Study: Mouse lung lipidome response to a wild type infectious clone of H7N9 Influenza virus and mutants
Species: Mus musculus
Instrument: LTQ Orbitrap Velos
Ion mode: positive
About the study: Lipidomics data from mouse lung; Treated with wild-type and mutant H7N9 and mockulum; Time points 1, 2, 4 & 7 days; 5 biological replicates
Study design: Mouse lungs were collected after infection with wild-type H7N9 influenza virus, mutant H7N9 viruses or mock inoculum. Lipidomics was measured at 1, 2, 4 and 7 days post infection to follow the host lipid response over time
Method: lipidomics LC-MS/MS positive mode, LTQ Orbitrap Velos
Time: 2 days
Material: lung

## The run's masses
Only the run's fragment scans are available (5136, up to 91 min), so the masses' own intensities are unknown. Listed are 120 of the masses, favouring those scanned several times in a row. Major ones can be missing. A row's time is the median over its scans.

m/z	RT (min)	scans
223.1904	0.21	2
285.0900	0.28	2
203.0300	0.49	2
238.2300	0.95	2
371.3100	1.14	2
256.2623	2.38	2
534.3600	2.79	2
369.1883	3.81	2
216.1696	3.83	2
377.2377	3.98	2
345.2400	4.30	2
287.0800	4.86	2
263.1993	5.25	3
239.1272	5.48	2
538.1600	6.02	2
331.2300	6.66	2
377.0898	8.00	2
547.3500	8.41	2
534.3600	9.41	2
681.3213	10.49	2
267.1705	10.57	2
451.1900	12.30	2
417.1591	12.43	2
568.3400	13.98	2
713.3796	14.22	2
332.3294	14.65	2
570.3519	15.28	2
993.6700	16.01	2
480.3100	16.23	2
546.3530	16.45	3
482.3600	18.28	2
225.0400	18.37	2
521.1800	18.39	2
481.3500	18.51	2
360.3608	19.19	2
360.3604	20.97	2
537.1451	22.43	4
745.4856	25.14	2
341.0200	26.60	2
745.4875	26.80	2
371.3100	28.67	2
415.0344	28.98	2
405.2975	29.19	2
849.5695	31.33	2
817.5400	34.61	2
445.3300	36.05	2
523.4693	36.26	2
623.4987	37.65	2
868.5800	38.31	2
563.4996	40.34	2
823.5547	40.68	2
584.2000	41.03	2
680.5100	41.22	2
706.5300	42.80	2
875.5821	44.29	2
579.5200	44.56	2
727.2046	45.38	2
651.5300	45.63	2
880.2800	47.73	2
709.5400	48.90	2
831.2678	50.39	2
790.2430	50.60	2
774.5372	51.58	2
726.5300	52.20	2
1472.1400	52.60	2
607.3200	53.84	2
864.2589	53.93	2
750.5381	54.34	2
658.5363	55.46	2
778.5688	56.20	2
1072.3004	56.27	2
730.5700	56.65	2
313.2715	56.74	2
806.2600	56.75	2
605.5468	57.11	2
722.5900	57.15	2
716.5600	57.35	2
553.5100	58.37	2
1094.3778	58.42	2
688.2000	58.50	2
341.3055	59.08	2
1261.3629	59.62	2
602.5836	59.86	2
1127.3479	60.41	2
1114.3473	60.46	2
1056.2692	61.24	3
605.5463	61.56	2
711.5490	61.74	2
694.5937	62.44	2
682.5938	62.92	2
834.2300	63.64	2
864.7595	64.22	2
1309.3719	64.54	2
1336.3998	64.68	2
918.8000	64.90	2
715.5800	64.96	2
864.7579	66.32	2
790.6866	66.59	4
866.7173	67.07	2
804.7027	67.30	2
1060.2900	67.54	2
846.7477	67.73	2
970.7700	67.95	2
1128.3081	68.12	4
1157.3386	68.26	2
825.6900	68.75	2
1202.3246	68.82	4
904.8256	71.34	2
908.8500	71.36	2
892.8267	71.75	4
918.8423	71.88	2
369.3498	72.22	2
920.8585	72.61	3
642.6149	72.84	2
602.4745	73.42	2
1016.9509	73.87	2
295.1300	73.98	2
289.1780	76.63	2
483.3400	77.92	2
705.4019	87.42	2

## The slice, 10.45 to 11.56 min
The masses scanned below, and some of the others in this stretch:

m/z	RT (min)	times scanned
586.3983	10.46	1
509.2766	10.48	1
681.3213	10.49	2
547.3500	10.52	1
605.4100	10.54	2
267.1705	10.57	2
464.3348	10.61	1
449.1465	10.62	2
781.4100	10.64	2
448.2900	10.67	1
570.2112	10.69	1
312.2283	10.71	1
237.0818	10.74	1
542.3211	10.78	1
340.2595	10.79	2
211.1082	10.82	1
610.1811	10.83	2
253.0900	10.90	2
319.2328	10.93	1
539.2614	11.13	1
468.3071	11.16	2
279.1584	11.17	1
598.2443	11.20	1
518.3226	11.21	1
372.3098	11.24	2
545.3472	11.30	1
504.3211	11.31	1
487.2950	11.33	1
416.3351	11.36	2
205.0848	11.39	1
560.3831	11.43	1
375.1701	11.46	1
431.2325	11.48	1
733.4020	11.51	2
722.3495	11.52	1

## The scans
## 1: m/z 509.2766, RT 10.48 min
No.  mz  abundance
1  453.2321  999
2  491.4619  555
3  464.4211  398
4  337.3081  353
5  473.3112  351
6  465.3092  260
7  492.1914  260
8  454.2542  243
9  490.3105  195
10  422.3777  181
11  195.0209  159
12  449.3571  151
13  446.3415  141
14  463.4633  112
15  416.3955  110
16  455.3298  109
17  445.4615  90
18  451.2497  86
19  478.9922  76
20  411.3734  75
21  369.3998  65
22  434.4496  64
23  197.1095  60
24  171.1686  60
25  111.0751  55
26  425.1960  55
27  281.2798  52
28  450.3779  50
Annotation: Tentative composition C29H43NaO4P+. Another ion of the same compound would help confirm this.

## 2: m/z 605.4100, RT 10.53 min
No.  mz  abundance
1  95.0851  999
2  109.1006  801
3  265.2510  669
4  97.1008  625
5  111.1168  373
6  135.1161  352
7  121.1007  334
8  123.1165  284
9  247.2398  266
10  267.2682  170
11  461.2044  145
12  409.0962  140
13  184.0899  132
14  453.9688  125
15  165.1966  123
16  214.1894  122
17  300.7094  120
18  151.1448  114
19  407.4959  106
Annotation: Low-mass fragments fit 135.1161 C10H15+, 123.1165 C9H15+, 121.1007 C9H13+, 111.1168 C8H15+, 109.1006 C8H13+, 97.1008 C7H13+, 95.0851 C7H11+. Ranked ion formulas (unconfirmed): C32H58N2NaO7+ 0.40. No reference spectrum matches.

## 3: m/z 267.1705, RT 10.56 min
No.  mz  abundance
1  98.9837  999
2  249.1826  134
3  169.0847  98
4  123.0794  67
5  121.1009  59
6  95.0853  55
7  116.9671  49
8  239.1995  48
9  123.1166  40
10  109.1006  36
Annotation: [M+H]+ of C12H27O4P; probably Tributyl phosphate, CCCCOP(=O)(OCCCC)OCCCC or a near isomer. Class: Organic phosphoric acids and derivatives.
Possible structures for C12H27O4P [M+H]+ (probability):
Tributyl phosphate, CCCCOP(=O)(OCCCC)OCCCC: 44%
something else: 56%
Assigned peaks:
95.0853 = C7H11+
98.9837 = H4O4P+
121.1009 = C9H13+
123.0794 = C8H11O+
123.1166 = C9H15+

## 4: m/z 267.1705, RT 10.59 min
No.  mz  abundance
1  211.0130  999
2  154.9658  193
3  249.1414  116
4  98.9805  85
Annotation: The ion is C12H28O4P+. A better scan would help confirm this. Some main peaks are unassigned, so the spectrum may be mixed.

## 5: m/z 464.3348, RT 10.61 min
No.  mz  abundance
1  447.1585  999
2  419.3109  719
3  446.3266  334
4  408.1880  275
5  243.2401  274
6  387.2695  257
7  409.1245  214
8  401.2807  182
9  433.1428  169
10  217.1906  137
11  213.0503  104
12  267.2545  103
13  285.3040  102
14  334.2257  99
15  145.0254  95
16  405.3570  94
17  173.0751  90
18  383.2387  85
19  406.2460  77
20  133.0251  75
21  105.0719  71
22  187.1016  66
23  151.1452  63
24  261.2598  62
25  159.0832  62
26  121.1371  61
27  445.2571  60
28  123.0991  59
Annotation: Tentative composition C27H46NO5+. Some main peaks are unassigned, so the spectrum may be mixed.

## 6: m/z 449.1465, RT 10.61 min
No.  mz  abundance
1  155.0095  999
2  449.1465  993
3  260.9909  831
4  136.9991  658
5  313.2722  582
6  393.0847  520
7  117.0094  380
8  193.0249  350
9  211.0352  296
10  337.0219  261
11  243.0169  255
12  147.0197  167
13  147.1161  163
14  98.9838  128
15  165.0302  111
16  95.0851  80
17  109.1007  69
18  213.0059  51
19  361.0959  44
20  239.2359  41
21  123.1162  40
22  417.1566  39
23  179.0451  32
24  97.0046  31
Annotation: Losses from the precursor: C4H8 to 393.0847. Low-mass fragments fit 147.1161 C11H15+, 109.1007 C8H13+, 95.0851 C7H11+. Ranked ion formulas (unconfirmed): C19H31O8P2+ 0.18. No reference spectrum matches.

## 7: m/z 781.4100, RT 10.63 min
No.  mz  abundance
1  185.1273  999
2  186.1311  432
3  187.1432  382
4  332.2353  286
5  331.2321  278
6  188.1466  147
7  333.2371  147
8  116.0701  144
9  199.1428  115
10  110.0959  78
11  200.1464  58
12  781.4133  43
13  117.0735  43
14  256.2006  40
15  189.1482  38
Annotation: Low-mass fragments fit 116.0701 C5H10NO2+, 110.0959 C7H12N+. No formula scored well. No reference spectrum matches.

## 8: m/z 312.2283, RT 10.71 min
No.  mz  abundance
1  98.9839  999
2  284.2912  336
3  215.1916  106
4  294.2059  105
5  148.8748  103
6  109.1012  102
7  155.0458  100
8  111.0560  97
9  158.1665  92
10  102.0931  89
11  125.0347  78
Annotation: Tentative composition C14H35NO4P+. Class: Organic phosphoric acids and derivatives. A better scan would help confirm this.
Assigned peaks:
98.9839 = H4O4P+
109.1012 = C8H13+
125.0347 = C3H10O3P+
155.0458 = C4H12O4P+

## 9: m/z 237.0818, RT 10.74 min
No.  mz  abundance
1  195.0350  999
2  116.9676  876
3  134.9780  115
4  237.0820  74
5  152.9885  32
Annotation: Likely inorganic or metal-containing ion.

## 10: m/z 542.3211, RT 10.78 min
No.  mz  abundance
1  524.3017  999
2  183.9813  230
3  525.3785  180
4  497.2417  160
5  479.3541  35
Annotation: The ion is C28H49NO7P+. A better scan would help confirm this. Some main peaks are unassigned, so the spectrum may be mixed.

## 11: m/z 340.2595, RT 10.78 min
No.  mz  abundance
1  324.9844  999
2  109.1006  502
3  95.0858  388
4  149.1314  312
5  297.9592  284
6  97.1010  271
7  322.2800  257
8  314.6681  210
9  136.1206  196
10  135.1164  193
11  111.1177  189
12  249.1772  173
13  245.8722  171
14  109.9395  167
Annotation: Low-mass fragments fit 149.1314 C11H17+, 135.1164 C10H15+, 109.1006 C8H13+, 97.1010 C7H13+, 95.0858 C7H11+. No formula scored well. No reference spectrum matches.

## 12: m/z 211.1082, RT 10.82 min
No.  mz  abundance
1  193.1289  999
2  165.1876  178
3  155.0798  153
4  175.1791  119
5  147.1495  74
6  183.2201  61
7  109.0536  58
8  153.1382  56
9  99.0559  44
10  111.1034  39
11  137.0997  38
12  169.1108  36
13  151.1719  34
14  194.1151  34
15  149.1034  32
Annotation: Tentative composition C8H20O4P+. A better scan would help confirm this. Some main peaks are unassigned, so the spectrum may be mixed.

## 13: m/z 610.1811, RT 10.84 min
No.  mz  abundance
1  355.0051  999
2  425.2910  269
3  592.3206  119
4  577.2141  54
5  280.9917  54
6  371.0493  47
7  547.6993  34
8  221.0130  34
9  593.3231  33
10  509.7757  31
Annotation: Likely siloxane background ion. A better scan would help confirm this.

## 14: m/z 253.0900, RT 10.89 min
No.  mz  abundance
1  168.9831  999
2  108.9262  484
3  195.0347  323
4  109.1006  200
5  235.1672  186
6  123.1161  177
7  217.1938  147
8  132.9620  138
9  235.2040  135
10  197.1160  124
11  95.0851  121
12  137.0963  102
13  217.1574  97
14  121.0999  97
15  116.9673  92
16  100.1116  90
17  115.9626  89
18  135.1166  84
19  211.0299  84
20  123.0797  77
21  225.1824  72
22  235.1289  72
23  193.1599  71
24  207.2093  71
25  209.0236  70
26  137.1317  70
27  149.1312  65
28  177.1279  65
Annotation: Low-mass fragments fit 149.1312 C11H17+, 135.1166 C10H15+, 123.1161 C9H15+, 123.0797 C8H11O+, 121.0999 C9H13+, 109.1006 C8H13+, 95.0851 C7H11+. No formula scored well. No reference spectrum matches.

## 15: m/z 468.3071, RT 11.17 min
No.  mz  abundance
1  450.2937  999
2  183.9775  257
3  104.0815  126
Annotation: The ion is C22H47NO7P+. A better scan would help confirm this.

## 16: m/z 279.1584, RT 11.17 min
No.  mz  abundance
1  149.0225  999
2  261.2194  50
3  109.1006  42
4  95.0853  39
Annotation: Ion C16H23O4+, likely [M+H]+ of C16H22O4; structure open. Class: Benzene and substituted derivatives.
Assigned peaks:
109.1006 = C8H13+
149.0225 = C8H5O3+

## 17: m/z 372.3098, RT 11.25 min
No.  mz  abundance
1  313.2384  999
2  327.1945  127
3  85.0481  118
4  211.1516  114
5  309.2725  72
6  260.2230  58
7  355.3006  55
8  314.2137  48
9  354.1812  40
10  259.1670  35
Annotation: Tentative composition C21H42NO4+. A better scan would help confirm this.

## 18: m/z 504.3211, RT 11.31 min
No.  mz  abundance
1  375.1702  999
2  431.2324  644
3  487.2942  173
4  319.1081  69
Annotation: Tentative composition C29H47NO4P+.
Possible structures for C29H43O4P [M+NH4]+ (probability):
CC(C)(C)c1cc2c(c(C(C)(C)C)c1)OP(=O)(O)Oc1c(cc(C(C)(C)C)cc1C(C)(C)C)C2: 39%
something else: 61%
Assigned peaks:
319.1081 = C17H20O4P+
375.1702 = C21H28O4P+
431.2324 = C25H36O4P+ (loss of C4H11N)
487.2942 = C29H44O4P+ (loss of NH3)

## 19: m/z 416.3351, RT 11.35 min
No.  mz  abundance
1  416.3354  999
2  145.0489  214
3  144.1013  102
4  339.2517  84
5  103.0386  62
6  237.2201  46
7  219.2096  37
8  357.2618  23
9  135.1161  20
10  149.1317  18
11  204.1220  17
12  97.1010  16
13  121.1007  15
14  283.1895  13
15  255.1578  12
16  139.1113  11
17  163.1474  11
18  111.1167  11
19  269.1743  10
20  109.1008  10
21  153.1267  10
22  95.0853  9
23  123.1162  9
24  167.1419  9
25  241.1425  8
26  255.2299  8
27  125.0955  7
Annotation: Probably CAR 16:0;O, C23H45NO5, as [M+H]+.
Assigned peaks:
95.0853 = C7H11+
97.1010 = C7H13+
103.0386 = C4H7O3+
109.1008 = C8H13+
111.1167 = C8H15+
121.1007 = C9H13+
123.1162 = C9H15+
135.1161 = C10H15+
139.1113 = C9H15O+
144.1013 = C7H14NO2+
145.0489 = C6H9O4+
149.1317 = C11H17+
153.1267 = C10H17O+
163.1474 = C12H19+
167.1419 = C11H19O+
204.1220 = C9H18NO4+
219.2096 = C16H27+
237.2201 = C16H29O+
339.2517 = C20H35O4+
357.2618 = C20H37O5+ (loss of C3H9N)
416.3354 = C23H46NO5+ precursor

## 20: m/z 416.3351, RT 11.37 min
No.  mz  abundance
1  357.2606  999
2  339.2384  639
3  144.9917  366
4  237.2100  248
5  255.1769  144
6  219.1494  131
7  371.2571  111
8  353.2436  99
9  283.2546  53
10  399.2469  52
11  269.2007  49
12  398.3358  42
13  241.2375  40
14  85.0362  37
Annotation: Tentative composition C23H46NO5+. A better scan would help confirm this.

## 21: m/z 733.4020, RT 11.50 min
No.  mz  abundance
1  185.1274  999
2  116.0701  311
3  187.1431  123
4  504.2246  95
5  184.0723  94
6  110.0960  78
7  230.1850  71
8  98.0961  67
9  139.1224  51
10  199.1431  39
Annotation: Low-mass fragments fit 139.1224 C8H15N2+, 116.0701 C5H10NO2+, 110.0960 C7H12N+, 98.0961 C6H12N+. No formula scored well. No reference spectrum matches.

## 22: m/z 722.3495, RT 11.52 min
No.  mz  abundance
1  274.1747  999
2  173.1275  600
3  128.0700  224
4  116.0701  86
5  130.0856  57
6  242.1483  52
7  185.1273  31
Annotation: Low-mass fragments fit 173.1275 C8H17N2O2+, 130.0856 C6H12NO2+, 128.0700 C6H10NO2+, 116.0701 C5H10NO2+. No formula scored well. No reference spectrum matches.

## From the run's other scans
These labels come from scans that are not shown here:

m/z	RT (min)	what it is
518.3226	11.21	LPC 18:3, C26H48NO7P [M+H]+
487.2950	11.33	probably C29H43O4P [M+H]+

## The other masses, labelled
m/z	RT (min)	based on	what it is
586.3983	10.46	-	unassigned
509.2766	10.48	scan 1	tentatively C29H43NaO4P+
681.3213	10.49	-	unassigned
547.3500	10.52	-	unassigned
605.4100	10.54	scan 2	unassigned
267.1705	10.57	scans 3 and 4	likely Tributyl phosphate or an isomer, C12H27O4P [M+H]+, usually a lab contaminant
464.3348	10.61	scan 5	tentatively C27H46NO5+ (the spectrum may be mixed)
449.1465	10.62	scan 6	unassigned
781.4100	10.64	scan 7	unassigned
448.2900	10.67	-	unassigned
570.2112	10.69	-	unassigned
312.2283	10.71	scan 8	tentatively C14H35NO4P+
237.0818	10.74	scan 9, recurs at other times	probably an inorganic or metal-containing ion (perhaps background, or a peak's tail)
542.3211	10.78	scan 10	probably C28H49NO7P+ (the spectrum may be mixed)
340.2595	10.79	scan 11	unassigned
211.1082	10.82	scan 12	tentatively C8H20O4P+ (the spectrum may be mixed)
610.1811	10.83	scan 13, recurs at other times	probably a siloxane background ion (perhaps background, or a peak's tail)
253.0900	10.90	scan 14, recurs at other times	unassigned (perhaps background, or a peak's tail)
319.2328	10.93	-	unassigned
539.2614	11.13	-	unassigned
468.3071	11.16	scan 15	probably C22H47NO7P+
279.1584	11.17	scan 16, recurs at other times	probably C16H22O4 [M+H]+ (perhaps background, or a peak's tail)
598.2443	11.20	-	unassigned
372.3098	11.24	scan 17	tentatively C21H42NO4+
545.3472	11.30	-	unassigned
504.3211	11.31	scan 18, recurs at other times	tentatively C29H47NO4P+ (perhaps background, or a peak's tail)
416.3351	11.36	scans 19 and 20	likely CAR 16:0;O, C23H45NO5 [M+H]+
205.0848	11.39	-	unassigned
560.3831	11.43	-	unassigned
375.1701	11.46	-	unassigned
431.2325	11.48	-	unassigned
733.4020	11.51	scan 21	unassigned
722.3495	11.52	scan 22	unassigned